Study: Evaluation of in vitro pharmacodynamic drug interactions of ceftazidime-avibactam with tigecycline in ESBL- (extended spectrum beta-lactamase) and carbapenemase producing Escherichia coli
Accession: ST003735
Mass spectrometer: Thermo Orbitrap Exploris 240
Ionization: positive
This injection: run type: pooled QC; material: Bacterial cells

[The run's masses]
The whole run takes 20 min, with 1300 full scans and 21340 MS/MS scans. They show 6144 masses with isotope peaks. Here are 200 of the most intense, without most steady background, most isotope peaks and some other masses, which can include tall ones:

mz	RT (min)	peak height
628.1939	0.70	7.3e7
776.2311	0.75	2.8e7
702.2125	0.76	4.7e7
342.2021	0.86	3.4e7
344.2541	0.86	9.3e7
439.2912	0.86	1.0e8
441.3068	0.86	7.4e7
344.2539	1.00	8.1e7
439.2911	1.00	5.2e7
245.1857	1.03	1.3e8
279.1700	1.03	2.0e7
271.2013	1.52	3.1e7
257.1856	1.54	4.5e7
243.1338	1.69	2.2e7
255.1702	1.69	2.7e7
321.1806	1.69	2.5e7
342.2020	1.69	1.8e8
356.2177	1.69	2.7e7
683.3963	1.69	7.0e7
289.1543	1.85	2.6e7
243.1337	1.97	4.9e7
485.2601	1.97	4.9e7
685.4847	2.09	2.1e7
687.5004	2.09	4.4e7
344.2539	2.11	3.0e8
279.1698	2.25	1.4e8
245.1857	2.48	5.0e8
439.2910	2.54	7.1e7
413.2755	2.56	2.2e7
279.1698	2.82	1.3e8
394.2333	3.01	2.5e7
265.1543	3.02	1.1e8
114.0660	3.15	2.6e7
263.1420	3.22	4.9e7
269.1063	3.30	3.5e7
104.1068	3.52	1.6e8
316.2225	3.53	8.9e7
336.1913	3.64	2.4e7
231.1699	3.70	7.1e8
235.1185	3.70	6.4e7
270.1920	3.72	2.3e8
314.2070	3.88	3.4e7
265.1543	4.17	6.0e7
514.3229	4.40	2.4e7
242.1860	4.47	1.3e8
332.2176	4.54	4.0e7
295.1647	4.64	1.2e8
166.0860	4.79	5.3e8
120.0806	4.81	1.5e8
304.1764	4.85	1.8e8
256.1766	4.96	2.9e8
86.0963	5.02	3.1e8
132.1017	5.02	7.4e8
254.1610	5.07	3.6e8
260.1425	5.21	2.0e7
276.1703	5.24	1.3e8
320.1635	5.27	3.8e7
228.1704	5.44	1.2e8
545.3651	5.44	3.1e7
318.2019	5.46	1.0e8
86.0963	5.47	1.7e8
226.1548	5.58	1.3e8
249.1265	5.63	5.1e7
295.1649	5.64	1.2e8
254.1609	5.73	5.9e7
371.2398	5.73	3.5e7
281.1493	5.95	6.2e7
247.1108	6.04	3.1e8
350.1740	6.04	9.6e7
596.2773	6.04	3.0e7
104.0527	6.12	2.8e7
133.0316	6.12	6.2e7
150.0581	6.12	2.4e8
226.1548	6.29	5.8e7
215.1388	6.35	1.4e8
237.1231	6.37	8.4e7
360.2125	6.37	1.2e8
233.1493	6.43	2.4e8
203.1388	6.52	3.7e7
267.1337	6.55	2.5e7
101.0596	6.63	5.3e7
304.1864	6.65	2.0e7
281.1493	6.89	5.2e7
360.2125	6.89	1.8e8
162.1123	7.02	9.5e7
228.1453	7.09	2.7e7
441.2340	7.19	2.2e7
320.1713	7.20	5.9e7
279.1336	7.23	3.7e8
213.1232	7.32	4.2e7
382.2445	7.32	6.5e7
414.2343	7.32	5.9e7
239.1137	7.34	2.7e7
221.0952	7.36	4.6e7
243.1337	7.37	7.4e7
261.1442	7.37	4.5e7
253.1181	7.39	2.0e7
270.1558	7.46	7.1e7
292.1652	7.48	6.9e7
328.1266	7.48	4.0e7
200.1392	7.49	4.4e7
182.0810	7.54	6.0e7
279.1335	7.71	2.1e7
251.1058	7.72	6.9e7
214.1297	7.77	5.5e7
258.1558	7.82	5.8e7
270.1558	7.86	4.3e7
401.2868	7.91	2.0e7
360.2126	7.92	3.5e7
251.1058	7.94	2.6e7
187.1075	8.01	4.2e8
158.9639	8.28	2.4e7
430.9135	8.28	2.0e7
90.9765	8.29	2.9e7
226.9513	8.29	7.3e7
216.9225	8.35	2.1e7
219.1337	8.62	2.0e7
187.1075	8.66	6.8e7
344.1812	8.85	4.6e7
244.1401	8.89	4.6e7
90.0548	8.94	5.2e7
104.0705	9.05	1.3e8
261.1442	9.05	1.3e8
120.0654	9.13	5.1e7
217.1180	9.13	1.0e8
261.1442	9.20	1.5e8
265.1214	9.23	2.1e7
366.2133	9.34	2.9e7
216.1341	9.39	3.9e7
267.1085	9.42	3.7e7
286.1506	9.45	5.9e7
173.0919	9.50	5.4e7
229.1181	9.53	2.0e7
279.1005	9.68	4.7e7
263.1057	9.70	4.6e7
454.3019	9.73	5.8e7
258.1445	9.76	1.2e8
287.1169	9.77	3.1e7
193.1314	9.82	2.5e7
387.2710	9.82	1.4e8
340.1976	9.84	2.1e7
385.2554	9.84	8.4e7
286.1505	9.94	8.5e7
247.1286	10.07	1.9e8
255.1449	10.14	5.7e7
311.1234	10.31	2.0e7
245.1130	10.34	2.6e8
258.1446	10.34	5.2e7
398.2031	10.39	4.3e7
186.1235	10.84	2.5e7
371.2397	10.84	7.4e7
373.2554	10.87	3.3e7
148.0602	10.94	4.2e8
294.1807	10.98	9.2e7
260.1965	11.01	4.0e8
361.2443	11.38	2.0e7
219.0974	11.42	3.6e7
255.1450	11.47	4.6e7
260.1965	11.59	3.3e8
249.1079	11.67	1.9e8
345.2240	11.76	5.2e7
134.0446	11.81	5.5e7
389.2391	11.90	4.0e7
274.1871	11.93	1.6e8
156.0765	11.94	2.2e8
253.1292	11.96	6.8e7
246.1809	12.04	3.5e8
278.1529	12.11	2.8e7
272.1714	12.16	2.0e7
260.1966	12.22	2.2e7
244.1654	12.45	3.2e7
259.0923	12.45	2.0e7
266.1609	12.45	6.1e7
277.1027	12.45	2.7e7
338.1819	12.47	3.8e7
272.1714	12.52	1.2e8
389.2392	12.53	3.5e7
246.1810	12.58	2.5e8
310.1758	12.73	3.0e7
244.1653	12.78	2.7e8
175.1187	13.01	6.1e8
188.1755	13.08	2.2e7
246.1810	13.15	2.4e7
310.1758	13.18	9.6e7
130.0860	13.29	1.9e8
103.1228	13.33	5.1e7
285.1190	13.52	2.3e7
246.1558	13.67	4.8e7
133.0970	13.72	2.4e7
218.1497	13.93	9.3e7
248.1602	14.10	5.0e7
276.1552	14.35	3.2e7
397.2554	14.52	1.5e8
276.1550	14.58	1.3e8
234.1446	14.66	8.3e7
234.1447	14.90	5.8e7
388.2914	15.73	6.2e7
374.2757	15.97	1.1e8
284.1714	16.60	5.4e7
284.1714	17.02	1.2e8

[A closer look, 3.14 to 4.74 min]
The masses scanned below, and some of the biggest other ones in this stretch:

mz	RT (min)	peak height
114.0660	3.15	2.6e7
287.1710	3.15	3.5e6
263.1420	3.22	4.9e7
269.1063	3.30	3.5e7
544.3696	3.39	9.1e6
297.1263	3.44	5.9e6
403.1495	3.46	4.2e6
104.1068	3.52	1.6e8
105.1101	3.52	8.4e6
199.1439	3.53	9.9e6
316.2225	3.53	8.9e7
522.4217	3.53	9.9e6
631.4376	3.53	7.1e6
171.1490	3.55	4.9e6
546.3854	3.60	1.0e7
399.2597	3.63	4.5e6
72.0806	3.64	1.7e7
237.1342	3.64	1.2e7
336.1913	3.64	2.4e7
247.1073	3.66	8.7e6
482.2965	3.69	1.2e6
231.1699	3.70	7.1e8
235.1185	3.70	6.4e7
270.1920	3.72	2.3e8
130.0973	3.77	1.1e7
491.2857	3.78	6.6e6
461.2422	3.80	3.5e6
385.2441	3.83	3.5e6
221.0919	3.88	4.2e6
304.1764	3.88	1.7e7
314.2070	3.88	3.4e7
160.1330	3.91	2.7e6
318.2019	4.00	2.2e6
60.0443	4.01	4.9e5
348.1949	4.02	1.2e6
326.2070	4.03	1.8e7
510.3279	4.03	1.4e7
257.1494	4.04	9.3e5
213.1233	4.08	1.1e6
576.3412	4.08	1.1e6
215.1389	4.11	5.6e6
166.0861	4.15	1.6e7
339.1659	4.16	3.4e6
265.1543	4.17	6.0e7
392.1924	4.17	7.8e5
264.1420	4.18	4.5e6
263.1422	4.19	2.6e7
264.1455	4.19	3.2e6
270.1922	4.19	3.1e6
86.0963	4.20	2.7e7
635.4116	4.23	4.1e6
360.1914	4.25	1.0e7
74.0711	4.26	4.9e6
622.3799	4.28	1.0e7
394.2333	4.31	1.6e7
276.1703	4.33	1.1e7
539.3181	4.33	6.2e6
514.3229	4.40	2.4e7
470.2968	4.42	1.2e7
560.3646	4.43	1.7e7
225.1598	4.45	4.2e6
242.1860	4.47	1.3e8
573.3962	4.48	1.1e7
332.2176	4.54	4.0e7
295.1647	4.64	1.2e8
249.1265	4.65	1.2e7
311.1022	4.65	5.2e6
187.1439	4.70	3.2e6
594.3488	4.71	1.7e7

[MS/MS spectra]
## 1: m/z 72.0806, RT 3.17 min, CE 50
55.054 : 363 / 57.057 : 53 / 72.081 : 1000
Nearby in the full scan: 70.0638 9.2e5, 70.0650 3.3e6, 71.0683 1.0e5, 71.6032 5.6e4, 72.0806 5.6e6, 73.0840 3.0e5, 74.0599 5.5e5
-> Composition C4H10N+; not identified further. (p = 1.00).
Peaks: 72.081 C4H10N+ (precursor) | 55.054 C4H7+

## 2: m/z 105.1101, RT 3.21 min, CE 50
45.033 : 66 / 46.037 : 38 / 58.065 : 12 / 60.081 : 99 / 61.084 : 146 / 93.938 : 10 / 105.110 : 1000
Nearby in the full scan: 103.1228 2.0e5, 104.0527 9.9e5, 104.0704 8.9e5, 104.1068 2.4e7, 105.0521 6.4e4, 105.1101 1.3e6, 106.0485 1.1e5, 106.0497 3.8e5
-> Composition C5H14NO+; not identified further. What was isolated is the M+1 isotope of that ion.

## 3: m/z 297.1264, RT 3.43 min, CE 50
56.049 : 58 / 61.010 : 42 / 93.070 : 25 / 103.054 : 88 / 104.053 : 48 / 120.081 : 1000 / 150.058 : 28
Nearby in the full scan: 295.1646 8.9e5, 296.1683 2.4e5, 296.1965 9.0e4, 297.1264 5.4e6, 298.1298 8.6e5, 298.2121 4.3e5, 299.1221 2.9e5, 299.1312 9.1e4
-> Likely H-Phe-Met-OH, CSCCC(NC(=O)C(N)Cc1ccccc1)C(=O)O or a close isomer (C14H20N2O3S, [M+H]+). (p = 0.84). Class: Carboxylic acids and derivatives.
Peaks: 120.081 C8H10N+ | 104.053 C4H10NS+ | 103.054 C8H7+ | 61.010 C2H5S+ | 56.049 C3H6N+

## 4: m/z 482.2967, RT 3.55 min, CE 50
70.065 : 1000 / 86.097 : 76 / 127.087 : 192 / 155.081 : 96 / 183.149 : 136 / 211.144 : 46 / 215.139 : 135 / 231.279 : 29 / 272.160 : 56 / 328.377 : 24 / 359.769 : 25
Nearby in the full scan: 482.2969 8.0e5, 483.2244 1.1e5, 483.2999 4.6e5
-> By mass alone: 155.081 C7H11N2O2+, 127.087 C6H11N2O+, 86.097 C5H12N+, 70.065 C4H8N+. Commonly read as 70.065 (proline immonium), though other structures fit.

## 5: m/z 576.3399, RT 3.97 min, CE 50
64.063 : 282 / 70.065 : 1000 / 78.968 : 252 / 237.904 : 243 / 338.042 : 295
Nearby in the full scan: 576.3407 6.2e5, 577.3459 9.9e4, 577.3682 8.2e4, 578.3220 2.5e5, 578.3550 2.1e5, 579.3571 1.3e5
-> Best ion formula, uncertain: C29H46N5O7+. A better scan would help confirm this.

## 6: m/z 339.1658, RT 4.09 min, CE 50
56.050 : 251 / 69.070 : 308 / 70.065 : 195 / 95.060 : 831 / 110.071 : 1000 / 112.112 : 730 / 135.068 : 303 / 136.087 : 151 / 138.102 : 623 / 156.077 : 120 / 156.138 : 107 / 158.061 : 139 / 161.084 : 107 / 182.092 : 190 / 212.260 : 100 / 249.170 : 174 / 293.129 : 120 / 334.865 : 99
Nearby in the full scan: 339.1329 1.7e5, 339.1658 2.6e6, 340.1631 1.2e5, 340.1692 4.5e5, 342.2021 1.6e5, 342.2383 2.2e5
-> Best ion formula, uncertain: C15H23N4O5+. (p = 0.73). Class: Carboxylic acids and derivatives.
Peaks: 249.170 C13H21N4O+ | 182.092 C8H12N3O2+ | 156.138 C9H18NO+ | 156.077 C6H10N3O2+ | 138.102 C7H12N3+ | 136.087 C7H10N3+ | 135.068 C8H9NO+• | 112.112 C7H14N+ | 110.071 C5H8N3+ | 95.060 C5H7N2+ | 70.065 C4H8N+ | 69.070 C5H9+ | 56.050 C3H6N+

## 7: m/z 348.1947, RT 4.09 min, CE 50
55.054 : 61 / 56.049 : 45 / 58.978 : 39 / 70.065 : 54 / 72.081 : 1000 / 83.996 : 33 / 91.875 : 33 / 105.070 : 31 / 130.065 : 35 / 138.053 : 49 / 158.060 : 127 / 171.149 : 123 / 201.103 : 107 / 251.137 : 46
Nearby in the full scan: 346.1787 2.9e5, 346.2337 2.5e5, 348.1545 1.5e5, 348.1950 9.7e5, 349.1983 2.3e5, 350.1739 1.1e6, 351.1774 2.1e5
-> Best ion formula, uncertain: C15H30N3O4S+. (p = 0.61).
Candidates for C15H29N3O4S [M+H]+, with the chance of each: 49% Val-Val-Met, CSCCC(NC(=O)C(NC(=O)C(N)C(C)C)C(C)C)C(=O)O | 51% none of these
Peaks: 201.103 C12H13N2O+ | 171.149 C9H19N2O+ | 158.060 C10H8NO+ | 72.081 C4H10N+ | 70.065 C4H8N+ | 56.049 C3H6N+ | 55.054 C4H7+

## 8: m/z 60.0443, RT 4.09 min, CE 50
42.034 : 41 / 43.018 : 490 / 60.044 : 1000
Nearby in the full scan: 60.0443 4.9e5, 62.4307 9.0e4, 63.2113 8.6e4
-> Composition C2H6NO+; not identified further. (p = 1.00). Class: Carboximidic acids and derivatives.
Peaks: 60.044 C2H6NO+ (precursor) | 43.018 C2H3O+ | 42.034 C2H4N+

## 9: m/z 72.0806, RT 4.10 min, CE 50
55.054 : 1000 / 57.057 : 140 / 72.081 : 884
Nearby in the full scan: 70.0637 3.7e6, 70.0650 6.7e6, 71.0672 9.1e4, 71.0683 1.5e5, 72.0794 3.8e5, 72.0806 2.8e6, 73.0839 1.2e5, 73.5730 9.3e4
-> Composition C4H10N+; not identified further. May be an in-source fragment. (p = 1.00).
Peaks: 72.081 C4H10N+ (precursor) | 55.054 C4H7+

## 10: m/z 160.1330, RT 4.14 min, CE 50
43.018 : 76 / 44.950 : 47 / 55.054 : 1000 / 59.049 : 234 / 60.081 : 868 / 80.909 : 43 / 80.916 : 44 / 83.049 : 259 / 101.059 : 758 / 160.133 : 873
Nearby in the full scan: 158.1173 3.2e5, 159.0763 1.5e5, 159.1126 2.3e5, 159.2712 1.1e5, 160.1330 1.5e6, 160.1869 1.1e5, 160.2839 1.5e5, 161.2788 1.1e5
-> Composition C8H18NO2+; not identified further. (p = 1.00).
Peaks: 160.133 C8H18NO2+ (precursor) | 101.059 C5H9O2+ | 83.049 C5H7O+ | 60.081 C3H10N+ | 59.049 C3H7O+ | 55.054 C4H7+ | 43.018 C2H3O+

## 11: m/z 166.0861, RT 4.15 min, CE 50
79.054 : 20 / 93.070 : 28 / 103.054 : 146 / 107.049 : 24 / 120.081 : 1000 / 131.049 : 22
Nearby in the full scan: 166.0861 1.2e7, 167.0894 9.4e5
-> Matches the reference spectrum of Phenylalanine. Formula C9H11NO2, ion [M+H]+, structure NC(Cc1ccccc1)C(=O)O. (Organic acids and derivatives / Carboxylic acids and derivatives).
Peaks: 131.049 C9H7O+ | 120.081 C8H10N+ | 107.049 C7H7O+ | 103.054 C8H7+ | 93.070 C7H9+ | 79.054 C6H7+

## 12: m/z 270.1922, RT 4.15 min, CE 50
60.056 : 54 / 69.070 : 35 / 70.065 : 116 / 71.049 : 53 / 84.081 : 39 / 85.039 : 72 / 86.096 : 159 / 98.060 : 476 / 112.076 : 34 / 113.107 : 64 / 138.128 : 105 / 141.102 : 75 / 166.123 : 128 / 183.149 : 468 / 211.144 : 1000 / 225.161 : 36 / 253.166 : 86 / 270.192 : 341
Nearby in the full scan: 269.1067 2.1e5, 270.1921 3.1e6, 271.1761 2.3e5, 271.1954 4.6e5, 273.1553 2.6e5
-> Ion C12H24N5O2+, likely [M+H]+ of C12H23N5O2; structure open. (p = 1.00). Class: Carboxylic acids and derivatives.
Candidates for C12H23N5O2 [M+H]+, with the chance of each: 44% cyclo(L-Leu-Arg), CC(C)CC1NC(=O)C(CCCNC(=N)N)NC1=O | 7% CCC(C)C1NC(=O)C(CCCNC(=N)N)NC1=O (in silico) | 49% none of these
Peaks: 270.192 C12H24N5O2+ (precursor) | 253.166 C12H21N4O2+ | 211.144 C11H19N2O2+ | 183.149 C10H19N2O+ | 166.123 C10H16NO+ | 141.102 C7H13N2O+ | 138.128 C9H16N+ | 113.107 C6H13N2+ | 98.060 C5H8NO+ | 86.096 C5H12N+ | 85.039 C3H5N2O+ | 71.049 C4H7O+ | 70.065 C4H8N+

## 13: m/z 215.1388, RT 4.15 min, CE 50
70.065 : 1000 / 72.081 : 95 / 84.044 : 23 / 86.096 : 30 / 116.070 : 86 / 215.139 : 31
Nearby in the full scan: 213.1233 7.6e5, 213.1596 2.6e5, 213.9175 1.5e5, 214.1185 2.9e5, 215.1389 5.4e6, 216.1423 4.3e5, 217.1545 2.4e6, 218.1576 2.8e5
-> H-Pro-Val-OH, C10H18N2O3, [M+H]+, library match (level 2). SMILES CC(C)C(NC(=O)C1CCCN1)C(=O)O. (Carboxylic acids and derivatives).
Peaks: 215.139 C10H19N2O3+ (precursor) | 116.070 C5H10NO2+ from *NC(C(=O)O)C(C)C | 86.096 C5H12N+ | 84.044 C4H6NO+ | 72.081 C4H10N+ valine immonium | 70.065 C4H8N+ pyrrolinium (proline/pyrrolidine immonium)

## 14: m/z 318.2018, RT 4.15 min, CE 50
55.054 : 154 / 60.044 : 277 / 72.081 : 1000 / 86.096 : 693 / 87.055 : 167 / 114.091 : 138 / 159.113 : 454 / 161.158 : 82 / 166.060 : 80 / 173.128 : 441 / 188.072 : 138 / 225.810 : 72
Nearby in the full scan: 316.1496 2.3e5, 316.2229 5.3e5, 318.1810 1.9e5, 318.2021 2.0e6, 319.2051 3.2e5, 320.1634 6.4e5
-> Ion C14H28N3O5+, likely [M+H]+ of C14H27N3O5; structure open. (p = 0.98). Class: Carboxylic acids and derivatives.
Candidates for C14H27N3O5 [M+H]+, with the chance of each: 12% Ser-Val-Leu, CC(C)CC(NC(=O)C(NC(=O)C(N)CO)C(C)C)C(=O)O | 6% Ser-Leu-Val, CC(C)CC(NC(=O)C(N)CO)C(=O)NC(C(=O)O)C(C)C | 4% Ser-Val-Ile, CCC(C)C(NC(=O)C(NC(=O)C(N)CO)C(C)C)C(=O)O | 78% none of these
Peaks: 173.128 C8H17N2O2+ | 166.060 C7H8N3O2+ | 159.113 C7H15N2O2+ | 114.091 C6H12NO+ | 87.055 C3H7N2O+ | 86.096 C5H12N+ | 72.081 C4H10N+ | 60.044 C2H6NO+ | 55.054 C4H7+

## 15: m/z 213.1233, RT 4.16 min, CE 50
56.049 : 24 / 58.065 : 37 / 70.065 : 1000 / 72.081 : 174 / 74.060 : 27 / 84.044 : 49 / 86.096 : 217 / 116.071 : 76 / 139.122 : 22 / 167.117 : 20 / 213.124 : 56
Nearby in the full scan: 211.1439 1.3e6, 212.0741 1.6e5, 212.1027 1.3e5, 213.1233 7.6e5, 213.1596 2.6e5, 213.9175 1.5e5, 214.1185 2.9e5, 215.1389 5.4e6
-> Composition C10H17N2O3+; not identified further. (p = 1.00). Class: Carboxylic acids and derivatives. May be an in-source fragment.
Peaks: 213.124 C10H17N2O3+ (precursor) | 116.071 C5H10NO2+ | 86.096 C5H12N+ | 84.044 C4H6NO+ | 72.081 C4H10N+ | 70.065 C4H8N+

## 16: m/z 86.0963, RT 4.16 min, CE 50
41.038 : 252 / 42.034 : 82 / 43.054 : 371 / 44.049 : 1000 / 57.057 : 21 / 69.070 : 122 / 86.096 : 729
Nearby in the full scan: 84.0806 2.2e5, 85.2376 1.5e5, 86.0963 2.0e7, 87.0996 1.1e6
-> Composition C5H12N+; not identified further. (p = 1.00).
Peaks: 86.096 C5H12N+ (precursor) | 69.070 C5H9+ | 44.049 C2H6N+ | 43.054 C3H7+ | 42.034 C2H4N+ | 41.038 C3H5+

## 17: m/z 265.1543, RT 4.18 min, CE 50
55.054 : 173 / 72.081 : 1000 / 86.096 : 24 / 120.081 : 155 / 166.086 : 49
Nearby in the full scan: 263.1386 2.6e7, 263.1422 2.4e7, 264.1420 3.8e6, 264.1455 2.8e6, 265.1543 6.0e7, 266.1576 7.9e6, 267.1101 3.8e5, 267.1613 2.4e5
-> Likely Valylphenylalanine, CC(C)C(N)C(=O)NC(Cc1ccccc1)C(=O)O or a close isomer (C14H20N2O3, [M+H]+). (p = 0.86). Class: Carboxylic acids and derivatives.
Candidates for C14H20N2O3 [M+H]+, with the chance of each: 44% Valylphenylalanine, CC(C)C(N)C(=O)NC(Cc1ccccc1)C(=O)O | 56% none of these
Peaks: 166.086 C9H12NO2+ | 120.081 C8H10N+ | 72.081 C4H10N+ | 55.054 C4H7+

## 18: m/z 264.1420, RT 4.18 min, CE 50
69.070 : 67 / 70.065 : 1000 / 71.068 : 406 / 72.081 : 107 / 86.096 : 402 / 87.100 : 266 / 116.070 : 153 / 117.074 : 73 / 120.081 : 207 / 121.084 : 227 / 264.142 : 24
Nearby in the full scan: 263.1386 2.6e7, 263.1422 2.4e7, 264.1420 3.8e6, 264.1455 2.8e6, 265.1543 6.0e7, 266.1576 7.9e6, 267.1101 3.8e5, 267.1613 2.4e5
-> Best ion formula, uncertain: C14H19N2O3+. What was isolated is the M+1 isotope of that ion. (p = 0.79)

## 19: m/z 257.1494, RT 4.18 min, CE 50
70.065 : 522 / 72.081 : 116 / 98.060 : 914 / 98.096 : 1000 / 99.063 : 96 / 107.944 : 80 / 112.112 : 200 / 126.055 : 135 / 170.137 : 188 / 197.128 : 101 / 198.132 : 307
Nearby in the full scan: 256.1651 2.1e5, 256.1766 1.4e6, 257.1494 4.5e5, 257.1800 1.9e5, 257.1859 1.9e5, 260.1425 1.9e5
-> Composition C12H21N2O4+; not identified further. (p = 0.90). Class: Carboxylic acids and derivatives.
Candidates for C12H20N2O4 [M+H]+, with the chance of each: 6% CCC(C)C(NC(=O)C1CCCN1C=O)C(=O)O (in silico) | 4% CC(C)CC(NC(=O)C1CCCN1C=O)C(=O)O (in silico) | 90% none of these
Peaks: 197.128 C10H17N2O2+ | 126.055 C6H8NO2+ | 112.112 C7H14N+ | 98.096 C6H12N+ | 98.060 C5H8NO+ | 72.081 C4H10N+ | 70.065 C4H8N+

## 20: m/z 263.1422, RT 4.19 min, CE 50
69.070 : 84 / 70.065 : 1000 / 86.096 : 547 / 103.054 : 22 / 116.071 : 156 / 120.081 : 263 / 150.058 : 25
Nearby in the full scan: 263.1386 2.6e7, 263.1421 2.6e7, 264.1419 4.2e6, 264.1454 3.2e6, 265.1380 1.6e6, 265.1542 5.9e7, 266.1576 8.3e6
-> Ion C11H23N2O3S+, likely [M+H]+ of C11H22N2O3S; structure open. (p = 0.92) Class: Carboxylic acids and derivatives. The spectrum may be mixed.
Candidates for C11H22N2O3S [M+H]+, with the chance of each: 17% Leu-met, CSCCC(NC(=O)C(N)CC(C)C)C(=O)O | 7% H-Ile-Met-OH, CCC(C)C(N)C(=O)NC(CCSC)C(=O)O | 76% none of these
Peaks: 120.081 C8H10N+ | 116.071 C5H10NO2+ | 86.096 C5H12N+ | 70.065 C4H8N+ | 69.070 C5H9+

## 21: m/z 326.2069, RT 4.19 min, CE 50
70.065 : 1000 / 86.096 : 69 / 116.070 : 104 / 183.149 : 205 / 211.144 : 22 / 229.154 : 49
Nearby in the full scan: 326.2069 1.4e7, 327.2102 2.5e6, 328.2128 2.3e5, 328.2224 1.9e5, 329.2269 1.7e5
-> Ion C16H28N3O4+, likely [M+H]+ of C16H27N3O4; structure open. (p = 0.99).
Candidates for C16H27N3O4 [M+H]+, with the chance of each: 16% Pro-Ile-Pro, CCC(C)C(NC(=O)C1CCCN1)C(=O)N1CCCC1C(=O)O | 8% Ile-Pro-Pro, CCC(C)C(N)C(=O)N1CCCC1C(=O)N1CCCC1C(=O)O | 7% Pro-Leu-Pro, CC(C)CC(NC(=O)C1CCCN1)C(=O)N1CCCC1C(=O)O | 69% none of these
Peaks: 229.154 C11H21N2O3+ | 183.149 C10H19N2O+ | 116.070 C5H10NO2+ | 86.096 C5H12N+ | 70.065 C4H8N+

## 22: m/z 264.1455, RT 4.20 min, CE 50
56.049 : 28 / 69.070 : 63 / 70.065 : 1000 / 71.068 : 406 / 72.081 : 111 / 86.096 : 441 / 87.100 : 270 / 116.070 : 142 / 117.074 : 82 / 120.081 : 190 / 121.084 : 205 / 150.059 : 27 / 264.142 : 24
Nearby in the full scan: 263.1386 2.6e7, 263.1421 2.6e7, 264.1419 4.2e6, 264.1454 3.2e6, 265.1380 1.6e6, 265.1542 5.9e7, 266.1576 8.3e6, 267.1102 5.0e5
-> Ion C11H23N2O3S+, likely [M+H]+ of C11H22N2O3S; structure open. (p = 0.93) Class: Carboxylic acids and derivatives. What was isolated is the M+1 isotope of that ion. The spectrum may be mixed.

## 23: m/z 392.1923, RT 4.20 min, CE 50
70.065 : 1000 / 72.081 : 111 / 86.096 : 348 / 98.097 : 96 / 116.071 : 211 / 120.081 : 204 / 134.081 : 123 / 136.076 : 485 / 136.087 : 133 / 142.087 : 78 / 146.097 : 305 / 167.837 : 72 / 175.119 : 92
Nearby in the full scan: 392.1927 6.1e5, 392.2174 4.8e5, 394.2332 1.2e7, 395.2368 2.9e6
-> Formula candidates: C18H26N5O5+ 0.76; C17H30NO9+ 0.13. If right, neutral C18H25N5O5, [M+H]+. Under C18H26N5O5+: assigned ions: 175.119 C6H15N4O2+, 146.097 C10H12N+, 142.087 C7H12NO2+, 136.087 C7H10N3+, 136.076 C8H10NO+, 134.081 C5H12NO3+, 120.081 C8H10N+, 116.071 C5H10NO2+, 98.097 C6H12N+, 86.096 C5H12N+, 72.081 C4H10N+, 70.065 C4H8N+.

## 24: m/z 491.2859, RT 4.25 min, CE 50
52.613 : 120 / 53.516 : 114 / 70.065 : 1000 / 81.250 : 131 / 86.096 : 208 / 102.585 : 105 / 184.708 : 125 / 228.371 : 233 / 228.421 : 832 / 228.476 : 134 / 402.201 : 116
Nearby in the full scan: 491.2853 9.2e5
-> Best ion formula, uncertain: C25H39N4O6+. Much of the strong signal is not assigned to this ion.

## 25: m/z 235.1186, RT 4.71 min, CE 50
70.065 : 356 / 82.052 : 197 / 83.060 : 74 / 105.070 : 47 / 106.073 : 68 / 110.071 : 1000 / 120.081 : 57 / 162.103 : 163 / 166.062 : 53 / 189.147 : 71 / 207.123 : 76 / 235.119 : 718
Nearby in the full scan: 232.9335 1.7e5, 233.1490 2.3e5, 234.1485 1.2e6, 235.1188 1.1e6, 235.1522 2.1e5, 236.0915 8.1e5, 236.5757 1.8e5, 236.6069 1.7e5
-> [M+H]+ of Cyclo(his-pro) (C11H14N4O2); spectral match. O=C1NC(Cc2cnc[nH]2)C(=O)N2CCCC12. (Organic acids and derivatives / Carboxylic acids and derivatives).
Peaks: 235.119 C11H15N4O2+ (precursor) | 207.123 C10H15N4O+ | 162.103 C9H12N3+ | 110.071 C5H8N3+ | 83.060 C4H7N2+ | 70.065 C4H8N+

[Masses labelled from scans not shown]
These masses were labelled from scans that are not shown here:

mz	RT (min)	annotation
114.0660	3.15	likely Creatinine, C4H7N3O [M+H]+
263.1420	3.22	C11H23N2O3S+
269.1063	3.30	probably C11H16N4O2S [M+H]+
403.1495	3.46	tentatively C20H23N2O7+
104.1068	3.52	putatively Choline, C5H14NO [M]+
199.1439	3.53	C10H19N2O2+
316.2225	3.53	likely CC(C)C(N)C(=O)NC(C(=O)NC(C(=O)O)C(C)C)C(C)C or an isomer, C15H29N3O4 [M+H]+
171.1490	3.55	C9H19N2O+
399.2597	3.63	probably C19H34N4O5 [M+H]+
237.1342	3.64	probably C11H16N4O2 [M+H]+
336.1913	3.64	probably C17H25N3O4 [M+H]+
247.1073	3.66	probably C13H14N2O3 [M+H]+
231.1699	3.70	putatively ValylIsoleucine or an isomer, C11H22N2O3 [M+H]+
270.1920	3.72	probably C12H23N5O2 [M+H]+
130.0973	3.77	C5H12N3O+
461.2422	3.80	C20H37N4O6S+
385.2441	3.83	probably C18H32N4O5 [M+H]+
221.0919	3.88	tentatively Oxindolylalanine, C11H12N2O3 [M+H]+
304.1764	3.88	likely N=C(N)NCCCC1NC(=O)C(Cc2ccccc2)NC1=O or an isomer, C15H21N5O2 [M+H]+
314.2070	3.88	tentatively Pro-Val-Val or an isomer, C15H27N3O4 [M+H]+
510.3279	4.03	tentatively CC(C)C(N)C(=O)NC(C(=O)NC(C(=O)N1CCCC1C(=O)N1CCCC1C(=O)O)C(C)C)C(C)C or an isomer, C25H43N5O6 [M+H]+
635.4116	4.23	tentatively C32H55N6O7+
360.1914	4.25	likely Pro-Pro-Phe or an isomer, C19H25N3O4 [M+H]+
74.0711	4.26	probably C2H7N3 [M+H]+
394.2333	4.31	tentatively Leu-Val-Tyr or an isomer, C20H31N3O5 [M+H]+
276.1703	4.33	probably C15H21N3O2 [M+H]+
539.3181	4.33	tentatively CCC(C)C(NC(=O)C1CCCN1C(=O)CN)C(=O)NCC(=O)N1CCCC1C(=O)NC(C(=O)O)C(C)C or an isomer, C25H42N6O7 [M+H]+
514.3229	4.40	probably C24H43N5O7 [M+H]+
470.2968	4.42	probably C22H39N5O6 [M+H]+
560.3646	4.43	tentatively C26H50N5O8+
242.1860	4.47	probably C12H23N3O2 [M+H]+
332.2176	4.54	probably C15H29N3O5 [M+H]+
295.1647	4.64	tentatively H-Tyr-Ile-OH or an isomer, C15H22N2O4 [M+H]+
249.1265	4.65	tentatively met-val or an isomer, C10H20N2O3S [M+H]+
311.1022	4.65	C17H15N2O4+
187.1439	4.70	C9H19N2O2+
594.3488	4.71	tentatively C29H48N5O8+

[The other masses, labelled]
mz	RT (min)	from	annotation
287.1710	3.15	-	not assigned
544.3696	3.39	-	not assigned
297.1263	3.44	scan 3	likely H-Phe-Met-OH or an isomer, C14H20N2O3S [M+H]+
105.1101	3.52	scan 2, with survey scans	probably an isotope peak of 104.1068
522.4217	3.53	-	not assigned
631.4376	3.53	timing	probably [2M+H]+ of the molecule that gives 316.2225 (likely CC(C)C(N)C(=O)NC(C(=O)NC(C(=O)O)C(C)C)C(C)C or an isomer)
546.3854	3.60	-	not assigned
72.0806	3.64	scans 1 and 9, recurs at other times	C4H10N+ (perhaps background, or a peak's tail)
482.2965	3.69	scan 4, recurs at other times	not assigned (perhaps background, or a peak's tail)
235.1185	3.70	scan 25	putatively Cyclo(his-pro), C11H14N4O2 [M+H]+
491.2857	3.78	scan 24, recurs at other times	tentatively C25H39N4O6+ (the spectrum may be mixed) (perhaps background, or a peak's tail)
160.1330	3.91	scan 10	C8H18NO2+
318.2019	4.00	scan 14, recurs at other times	probably C14H27N3O5 [M+H]+ (perhaps background, or a peak's tail)
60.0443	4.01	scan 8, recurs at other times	C2H6NO+ (perhaps background, or a peak's tail)
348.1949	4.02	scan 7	tentatively C15H30N3O4S+
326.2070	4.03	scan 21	probably C16H27N3O4 [M+H]+
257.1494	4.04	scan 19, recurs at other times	C12H21N2O4+ (perhaps background, or a peak's tail)
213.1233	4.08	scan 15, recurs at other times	C10H17N2O3+ (perhaps background, or a peak's tail)
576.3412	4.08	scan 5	tentatively C29H46N5O7+
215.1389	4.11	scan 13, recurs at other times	putatively H-Pro-Val-OH, C10H18N2O3 [M+H]+ (perhaps background, or a peak's tail)
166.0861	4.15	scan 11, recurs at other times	putatively Phenylalanine, C9H11NO2 [M+H]+ (perhaps background, or a peak's tail)
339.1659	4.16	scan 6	tentatively C15H23N4O5+
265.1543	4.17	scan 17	likely Valylphenylalanine or an isomer, C14H20N2O3 [M+H]+
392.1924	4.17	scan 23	not assigned
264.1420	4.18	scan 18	perhaps an isotope peak of C14H19N2O3+
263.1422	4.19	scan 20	probably C11H22N2O3S [M+H]+ (the spectrum may be mixed)
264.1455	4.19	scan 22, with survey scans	probably an isotope peak of 263.1422
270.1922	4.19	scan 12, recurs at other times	probably C12H23N5O2 [M+H]+ (perhaps background, or a peak's tail)
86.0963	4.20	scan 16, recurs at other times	C5H12N+ (perhaps background, or a peak's tail)
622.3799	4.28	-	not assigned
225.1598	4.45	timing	probably [M+H-NH3]+ of the molecule that gives 242.1860 (C12H23N3O2)
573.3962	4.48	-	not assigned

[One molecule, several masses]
- At 3.53 min, 2 masses probably come from one molecule, likely CC(C)C(N)C(=O)NC(C(=O)NC(C(=O)O)C(C)C)C(C)C or an isomer (C15H29N3O4): 316.2225 [M+H]+ and 631.4376 [2M+H]+.
- At 4.47 min, 2 masses probably come from one molecule, C12H23N3O2: 242.1860 [M+H]+ and 225.1598 [M+H-NH3]+.